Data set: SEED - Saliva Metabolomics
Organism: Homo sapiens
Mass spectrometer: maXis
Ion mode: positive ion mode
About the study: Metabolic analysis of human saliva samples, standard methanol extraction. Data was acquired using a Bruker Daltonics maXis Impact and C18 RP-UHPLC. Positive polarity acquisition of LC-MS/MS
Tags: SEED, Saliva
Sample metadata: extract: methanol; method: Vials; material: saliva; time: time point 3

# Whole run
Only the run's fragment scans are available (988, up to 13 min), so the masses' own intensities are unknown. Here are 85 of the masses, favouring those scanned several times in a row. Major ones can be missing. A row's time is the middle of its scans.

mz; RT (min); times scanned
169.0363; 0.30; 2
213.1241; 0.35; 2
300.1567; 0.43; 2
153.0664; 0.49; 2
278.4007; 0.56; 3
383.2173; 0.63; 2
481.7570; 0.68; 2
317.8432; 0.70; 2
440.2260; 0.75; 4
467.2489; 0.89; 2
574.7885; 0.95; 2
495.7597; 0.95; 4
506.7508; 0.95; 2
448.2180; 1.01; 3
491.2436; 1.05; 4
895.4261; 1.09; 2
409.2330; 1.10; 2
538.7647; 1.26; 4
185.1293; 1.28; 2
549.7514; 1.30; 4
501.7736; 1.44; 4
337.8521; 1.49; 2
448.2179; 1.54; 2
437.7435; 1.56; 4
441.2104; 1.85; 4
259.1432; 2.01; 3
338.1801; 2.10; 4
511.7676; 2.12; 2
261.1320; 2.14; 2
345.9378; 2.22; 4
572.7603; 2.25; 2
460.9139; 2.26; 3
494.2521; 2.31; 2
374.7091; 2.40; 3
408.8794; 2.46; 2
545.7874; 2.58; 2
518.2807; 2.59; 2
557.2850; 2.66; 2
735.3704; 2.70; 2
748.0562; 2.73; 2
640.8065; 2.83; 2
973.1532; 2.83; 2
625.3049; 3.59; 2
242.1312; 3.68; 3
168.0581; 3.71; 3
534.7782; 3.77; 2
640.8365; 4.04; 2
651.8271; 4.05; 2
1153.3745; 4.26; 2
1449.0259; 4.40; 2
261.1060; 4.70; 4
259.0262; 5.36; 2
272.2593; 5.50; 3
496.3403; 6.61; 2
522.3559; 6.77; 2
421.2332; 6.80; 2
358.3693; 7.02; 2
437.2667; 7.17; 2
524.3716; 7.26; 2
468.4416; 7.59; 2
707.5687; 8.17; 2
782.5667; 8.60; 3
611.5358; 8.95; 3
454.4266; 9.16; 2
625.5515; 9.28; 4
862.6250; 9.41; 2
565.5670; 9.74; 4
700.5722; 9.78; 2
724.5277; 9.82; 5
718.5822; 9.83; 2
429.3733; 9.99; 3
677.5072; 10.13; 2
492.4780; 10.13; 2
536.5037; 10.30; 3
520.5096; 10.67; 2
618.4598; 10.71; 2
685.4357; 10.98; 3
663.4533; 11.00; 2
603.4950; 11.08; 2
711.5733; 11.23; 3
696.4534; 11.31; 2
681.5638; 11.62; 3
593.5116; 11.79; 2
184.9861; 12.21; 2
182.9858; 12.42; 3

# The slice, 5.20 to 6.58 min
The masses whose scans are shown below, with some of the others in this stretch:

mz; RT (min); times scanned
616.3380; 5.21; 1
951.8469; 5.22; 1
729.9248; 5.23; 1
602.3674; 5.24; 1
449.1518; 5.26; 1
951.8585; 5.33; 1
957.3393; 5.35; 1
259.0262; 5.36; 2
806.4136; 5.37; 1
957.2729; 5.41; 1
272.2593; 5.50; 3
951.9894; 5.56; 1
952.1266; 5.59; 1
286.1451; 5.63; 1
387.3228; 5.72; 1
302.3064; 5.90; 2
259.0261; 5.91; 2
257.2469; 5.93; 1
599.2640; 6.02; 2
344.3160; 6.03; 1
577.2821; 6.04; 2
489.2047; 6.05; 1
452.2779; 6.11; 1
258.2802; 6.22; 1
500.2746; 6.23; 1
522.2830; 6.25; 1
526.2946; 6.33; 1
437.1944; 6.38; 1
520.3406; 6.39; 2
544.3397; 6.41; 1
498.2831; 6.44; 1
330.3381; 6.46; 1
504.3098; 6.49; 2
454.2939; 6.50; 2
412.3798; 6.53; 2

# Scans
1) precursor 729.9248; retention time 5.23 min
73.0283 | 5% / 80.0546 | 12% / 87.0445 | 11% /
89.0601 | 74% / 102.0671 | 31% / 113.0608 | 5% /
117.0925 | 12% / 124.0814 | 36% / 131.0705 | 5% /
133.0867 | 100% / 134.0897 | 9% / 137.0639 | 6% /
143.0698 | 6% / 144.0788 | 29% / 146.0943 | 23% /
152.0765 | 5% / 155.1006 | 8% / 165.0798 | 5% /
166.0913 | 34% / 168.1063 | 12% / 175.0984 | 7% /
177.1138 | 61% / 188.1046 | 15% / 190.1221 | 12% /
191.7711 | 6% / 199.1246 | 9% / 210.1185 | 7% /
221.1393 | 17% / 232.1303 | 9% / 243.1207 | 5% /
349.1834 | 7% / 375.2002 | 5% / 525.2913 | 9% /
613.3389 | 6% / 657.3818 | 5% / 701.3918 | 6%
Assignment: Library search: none. No formula scored well. Low-mass fragments fit 117.0925 C6H13O2+, 89.0601 C4H9O2+, 87.0445 C4H7O2+. Possible markers: 89.0601 (polyethylene glycol unit).

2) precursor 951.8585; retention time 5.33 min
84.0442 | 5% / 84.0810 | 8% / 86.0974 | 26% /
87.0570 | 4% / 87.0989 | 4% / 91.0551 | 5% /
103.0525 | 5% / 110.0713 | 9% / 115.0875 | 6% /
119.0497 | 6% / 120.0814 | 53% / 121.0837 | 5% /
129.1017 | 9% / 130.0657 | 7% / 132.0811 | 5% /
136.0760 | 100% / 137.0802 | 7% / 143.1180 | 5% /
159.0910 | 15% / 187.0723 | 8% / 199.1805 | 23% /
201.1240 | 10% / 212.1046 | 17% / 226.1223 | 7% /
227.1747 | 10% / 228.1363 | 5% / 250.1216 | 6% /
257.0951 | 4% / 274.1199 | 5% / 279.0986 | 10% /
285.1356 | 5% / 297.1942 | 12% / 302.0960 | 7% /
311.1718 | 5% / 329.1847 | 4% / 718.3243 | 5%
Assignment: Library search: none. No formula scored well. Low-mass fragments fit 130.0657 C9H8N+, 120.0814 C8H10N+, 115.0875 C5H11N2O+, 91.0551 C7H7+, 86.0974 C5H12N+, 84.0810 C5H10N+, 84.0442 C4H6NO+. Possible markers: 120.0814 (phenylalanine immonium), 86.0974 (leucine or isoleucine immonium).

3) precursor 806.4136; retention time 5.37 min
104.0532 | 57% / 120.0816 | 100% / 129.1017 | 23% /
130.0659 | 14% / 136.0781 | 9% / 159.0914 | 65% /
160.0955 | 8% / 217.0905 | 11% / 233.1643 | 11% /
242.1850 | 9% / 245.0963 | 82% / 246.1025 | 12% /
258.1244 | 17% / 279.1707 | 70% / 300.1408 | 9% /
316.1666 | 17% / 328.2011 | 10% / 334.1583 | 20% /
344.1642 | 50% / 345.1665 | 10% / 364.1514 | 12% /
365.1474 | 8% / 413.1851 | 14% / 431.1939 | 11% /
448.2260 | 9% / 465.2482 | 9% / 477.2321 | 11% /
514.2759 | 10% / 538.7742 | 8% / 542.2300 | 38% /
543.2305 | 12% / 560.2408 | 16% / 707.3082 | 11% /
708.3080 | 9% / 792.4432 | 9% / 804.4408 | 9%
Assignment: Best ion formula, uncertain: C46H56N5O8+.
Peak formulas, by exact mass: 120.0816: C8H10N+ | 130.0659: C9H8N+ | 159.0914: C10H11N2+ | 217.0905: C16H11N+• | 245.0963: C18H13O+ | 258.1244: C14H16N3O2+ | 279.1707: C15H23N2O3+ | 316.1666: C17H22N3O3+ | 364.1514: C17H22N3O6+ | 365.1474: C16H21N4O6+ | 431.1939: C21H27N4O6+ | 514.2759: C36H36NO2+ | 560.2408: C31H34N3O7+ | 707.3082: C40H43N4O8+ (C6H13N lost) | 708.3080: C39H42N5O8+ (C7H14 lost)

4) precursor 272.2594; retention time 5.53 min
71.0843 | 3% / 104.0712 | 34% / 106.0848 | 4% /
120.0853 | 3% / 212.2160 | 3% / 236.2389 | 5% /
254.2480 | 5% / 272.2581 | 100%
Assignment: C16H34NO2+; most likely C16H33NO2 as [M+H]+. No structure assigned. Likely class: Carboxylic acids and derivatives.
Peak formulas, by exact mass: 104.0712: C4H10NO2+ (C12H24 lost) | 236.2389: C16H30N+ (2 H2O lost) | 254.2480: C16H32NO+ (H2O lost) | 272.2581: precursor
Possible structures (probability): 2-(Dodecyldimethylammonio)acetate, CCCCCCCCCCCC[N+](C)(C)CC(=O)[O-] as [M+H]+: 0.50 | Dodecyl methacrylate, C=C(C)C(=O)OCCCCCCCCCCCC as [M+NH4]+: 0.09 | something else: 0.41

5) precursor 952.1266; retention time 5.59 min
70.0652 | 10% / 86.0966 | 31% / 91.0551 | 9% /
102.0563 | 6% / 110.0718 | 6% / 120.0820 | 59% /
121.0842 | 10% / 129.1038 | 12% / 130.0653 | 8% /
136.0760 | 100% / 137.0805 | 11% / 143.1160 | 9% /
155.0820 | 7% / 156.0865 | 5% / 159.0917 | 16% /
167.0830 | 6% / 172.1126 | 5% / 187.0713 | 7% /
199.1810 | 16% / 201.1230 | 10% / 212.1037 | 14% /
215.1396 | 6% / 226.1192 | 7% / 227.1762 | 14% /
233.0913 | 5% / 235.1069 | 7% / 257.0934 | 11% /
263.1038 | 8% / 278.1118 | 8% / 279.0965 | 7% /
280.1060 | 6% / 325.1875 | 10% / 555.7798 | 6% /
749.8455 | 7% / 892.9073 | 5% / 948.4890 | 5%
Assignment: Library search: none. No formula scored well. Low-mass fragments fit 159.0917 C10H11N2+, 130.0653 C9H8N+, 129.1038 C6H13N2O+, 120.0820 C8H10N+, 102.0563 C4H8NO2+, 91.0551 C7H7+, 86.0966 C5H12N+, 70.0652 C4H8N+. Possible markers: 159.0917 (tryptophan immonium), 120.0820 (phenylalanine immonium), 86.0966 (leucine or isoleucine immonium).

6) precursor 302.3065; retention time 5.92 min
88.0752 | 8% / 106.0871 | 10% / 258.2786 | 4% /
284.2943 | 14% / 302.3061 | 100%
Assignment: The ion is C18H40NO2+.
Peak formulas, by exact mass: 258.2786: C16H36NO+ (C2H4O lost) | 284.2943: C18H38NO+ (H2O lost) | 302.3061: precursor

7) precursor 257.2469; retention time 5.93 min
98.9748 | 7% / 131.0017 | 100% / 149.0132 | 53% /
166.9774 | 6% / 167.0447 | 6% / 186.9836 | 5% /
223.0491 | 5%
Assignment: Best ion formula, uncertain: C16H33O2+. Much of the strong signal is not assigned to this ion.

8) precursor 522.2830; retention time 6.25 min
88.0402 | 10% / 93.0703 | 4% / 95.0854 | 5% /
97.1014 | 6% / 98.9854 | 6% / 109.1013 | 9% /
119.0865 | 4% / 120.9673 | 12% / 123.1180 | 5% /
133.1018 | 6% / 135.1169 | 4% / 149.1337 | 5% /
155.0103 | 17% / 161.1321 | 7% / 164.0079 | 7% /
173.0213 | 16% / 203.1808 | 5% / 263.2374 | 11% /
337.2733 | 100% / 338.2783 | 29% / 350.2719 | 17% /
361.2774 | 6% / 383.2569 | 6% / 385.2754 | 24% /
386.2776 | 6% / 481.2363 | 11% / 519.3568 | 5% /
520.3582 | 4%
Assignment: Tentatively the lipid LPS 18:2 (C24H44NO9P, [M+H]+).
Peak formulas, by exact mass: 88.0402: C3H6NO2+ | 93.0703: C7H9+ | 95.0854: C7H11+ | 97.1014: C7H13+ | 98.9854: H4O4P+ | 109.1013: C8H13+ | 119.0865: C9H11+ | 123.1180: C9H15+ | 133.1018: C10H13+ | 135.1169: C10H15+ | 149.1337: C11H17+ | 155.0103: C3H8O5P+ | 161.1321: C12H17+ | 173.0213: C3H10O6P+ | 203.1808: C15H23+ | 263.2374: C18H31O+ | 337.2733: C21H37O3+ (C3H8NO6P lost) | 350.2719: C21H36NO3+ (C3H9O6P lost) | 361.2774: C23H37O3+ | 383.2569: C18H40O6P+ (C6H5NO3 lost)

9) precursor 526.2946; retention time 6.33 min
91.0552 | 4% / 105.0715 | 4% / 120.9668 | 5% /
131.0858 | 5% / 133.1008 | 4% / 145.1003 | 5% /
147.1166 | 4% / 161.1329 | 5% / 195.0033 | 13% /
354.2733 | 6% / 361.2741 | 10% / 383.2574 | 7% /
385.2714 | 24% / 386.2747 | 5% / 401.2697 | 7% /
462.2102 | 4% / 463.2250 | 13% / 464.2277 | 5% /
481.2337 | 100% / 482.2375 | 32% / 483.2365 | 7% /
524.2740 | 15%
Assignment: The ion is C27H45NO7P+. Likely class: Glycerophospholipids. This scan alone may not settle the call.
Peak formulas, by exact mass: 91.0552: C7H7+ | 131.0858: C10H11+ | 133.1008: C10H13+ | 147.1166: C11H15+ | 161.1329: C12H17+ | 361.2741: C23H37O3+ (C4H8NO4P lost) | 463.2250: C25H36O6P+ | 481.2337: C25H38O7P+ (C2H7N lost)

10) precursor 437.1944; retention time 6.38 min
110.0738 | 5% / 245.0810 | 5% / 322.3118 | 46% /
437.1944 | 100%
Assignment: Best ion formula, uncertain: C24H30NaO6+. This scan alone may not settle the call.

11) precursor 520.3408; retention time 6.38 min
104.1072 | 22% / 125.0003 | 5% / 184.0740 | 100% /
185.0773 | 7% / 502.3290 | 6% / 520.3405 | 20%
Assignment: lysophosphatidylcholine; LPC 18:2; C26H50NO7P; [M+H]+.
Peak formulas, by exact mass: 104.1072: C5H14NO+ | 125.0003: C2H6O4P+ | 184.0740: C5H15NO4P+ | 502.3290: C26H49NO6P+ (H2O lost) | 520.3405: precursor

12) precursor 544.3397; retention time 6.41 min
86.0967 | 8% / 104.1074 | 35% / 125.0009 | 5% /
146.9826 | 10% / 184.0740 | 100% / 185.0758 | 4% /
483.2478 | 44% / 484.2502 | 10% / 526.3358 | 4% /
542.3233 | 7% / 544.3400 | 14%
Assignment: Probably LPC 20:4, C28H50NO7P, as [M+H]+.
Peak formulas, by exact mass: 86.0967: C5H12N+ | 104.1074: C5H14NO+ | 125.0009: C2H6O4P+ | 184.0740: C5H15NO4P+ | 544.3400: precursor

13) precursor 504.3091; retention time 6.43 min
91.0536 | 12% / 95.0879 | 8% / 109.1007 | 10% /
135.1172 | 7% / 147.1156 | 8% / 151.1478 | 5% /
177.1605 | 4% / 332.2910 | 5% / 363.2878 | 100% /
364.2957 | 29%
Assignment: Lipid: LPE 20:3 (C25H46NO7P, [M+H]+).
Peak formulas, by exact mass: 91.0536: C7H7+ | 109.1007: C8H13+ | 135.1172: C10H15+ | 151.1478: C11H19+

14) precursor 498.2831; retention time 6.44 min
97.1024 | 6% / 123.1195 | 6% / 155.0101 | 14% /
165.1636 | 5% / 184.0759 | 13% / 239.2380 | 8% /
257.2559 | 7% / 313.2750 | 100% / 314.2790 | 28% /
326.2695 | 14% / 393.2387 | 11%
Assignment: Probably LPS 16:0, C22H44NO9P, as [M+H]+.
Peak formulas, by exact mass: 97.1024: C7H13+ | 155.0101: C3H8O5P+ | 165.1636: C12H21+ | 184.0759: C12H10NO+ | 239.2380: C16H31O+ | 313.2750: C19H37O3+ (C3H8NO6P lost) | 326.2695: C19H36NO3+ (C3H9O6P lost) | 393.2387: C19H38O6P+ (C3H7NO3 lost)

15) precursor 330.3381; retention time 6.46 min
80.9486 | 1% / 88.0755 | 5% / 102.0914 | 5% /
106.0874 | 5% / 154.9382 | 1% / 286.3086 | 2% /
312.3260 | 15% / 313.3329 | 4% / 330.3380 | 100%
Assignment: The ion is C20H44NO2+.
Peak formulas, by exact mass: 88.0755: C4H10NO+ | 102.0914: C5H12NO+ | 106.0874: C4H12NO2+ | 312.3260: C20H42NO+ (H2O lost) | 330.3380: precursor
Possible structures (probability): 2-[hexadecyl(2-hydroxyethyl)amino]ethanol, CCCCCCCCCCCCCCCCN(CCO)CCO as [M+H]+: 0.48 | eicosanoate, CCCCCCCCCCCCCCCCCCCC(=O)O as [M+NH4]+: 0.03 | something else: 0.49

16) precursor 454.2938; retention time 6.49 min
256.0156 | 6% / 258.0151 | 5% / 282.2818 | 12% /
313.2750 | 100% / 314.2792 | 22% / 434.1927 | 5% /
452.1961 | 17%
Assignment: Lipid: LPE 16:0 (C21H44NO7P, [M+H]+).
Peak formulas, by exact mass: 282.2818: C18H36NO+ (C3H9O6P lost) | 313.2750: C19H37O3+ (C2H8NO4P lost)

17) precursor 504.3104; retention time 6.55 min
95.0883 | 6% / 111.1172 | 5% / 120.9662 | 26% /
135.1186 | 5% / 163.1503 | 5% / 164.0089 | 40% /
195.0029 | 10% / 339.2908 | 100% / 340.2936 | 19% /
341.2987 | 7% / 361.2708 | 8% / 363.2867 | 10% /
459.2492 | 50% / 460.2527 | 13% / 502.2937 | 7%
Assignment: The ion is C25H47NO7P+. Likely class: Glycerophospholipids. This scan alone may not settle the call.
Peak formulas, by exact mass: 111.1172: C8H15+ | 339.2908: C21H39O3+ (C4H8NO4P lost) | 459.2492: C23H40O7P+ (C2H7N lost)

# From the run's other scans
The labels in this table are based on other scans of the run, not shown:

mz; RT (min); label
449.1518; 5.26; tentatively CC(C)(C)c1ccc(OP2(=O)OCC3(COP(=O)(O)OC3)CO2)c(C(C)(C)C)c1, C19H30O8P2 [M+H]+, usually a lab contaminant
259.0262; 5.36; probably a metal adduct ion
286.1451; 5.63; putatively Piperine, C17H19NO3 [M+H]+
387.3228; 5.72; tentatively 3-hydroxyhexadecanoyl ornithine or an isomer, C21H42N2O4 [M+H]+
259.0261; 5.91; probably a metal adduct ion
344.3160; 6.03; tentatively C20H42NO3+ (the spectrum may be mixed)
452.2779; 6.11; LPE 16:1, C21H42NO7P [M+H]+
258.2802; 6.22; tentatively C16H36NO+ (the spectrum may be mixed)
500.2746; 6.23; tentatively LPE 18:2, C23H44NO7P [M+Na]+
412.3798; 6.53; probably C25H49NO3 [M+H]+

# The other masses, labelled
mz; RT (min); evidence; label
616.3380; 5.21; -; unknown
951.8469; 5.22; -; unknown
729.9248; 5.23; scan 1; unknown
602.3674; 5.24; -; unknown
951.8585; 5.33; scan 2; unknown
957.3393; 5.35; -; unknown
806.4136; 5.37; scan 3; tentatively C46H56N5O8+
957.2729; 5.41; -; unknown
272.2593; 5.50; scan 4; probably C16H33NO2 [M+H]+
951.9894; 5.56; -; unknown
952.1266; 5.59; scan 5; unknown
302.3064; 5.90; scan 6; C18H40NO2+
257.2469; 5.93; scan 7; tentatively C16H33O2+ (the spectrum may be mixed)
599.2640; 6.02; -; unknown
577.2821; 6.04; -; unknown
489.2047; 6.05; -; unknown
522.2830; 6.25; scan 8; tentatively LPS 18:2, C24H44NO9P [M+H]+
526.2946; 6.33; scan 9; probably C27H45NO7P+
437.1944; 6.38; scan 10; tentatively C24H30NaO6+
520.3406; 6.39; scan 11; LPC 18:2, C26H50NO7P [M+H]+
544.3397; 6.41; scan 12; likely LPC 20:4, C28H50NO7P [M+H]+
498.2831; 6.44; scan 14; likely LPS 16:0, C22H44NO9P [M+H]+
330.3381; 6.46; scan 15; C20H44NO2+
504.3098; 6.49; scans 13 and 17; LPE 20:3, C25H46NO7P [M+H]+
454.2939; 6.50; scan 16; LPE 16:0, C21H44NO7P [M+H]+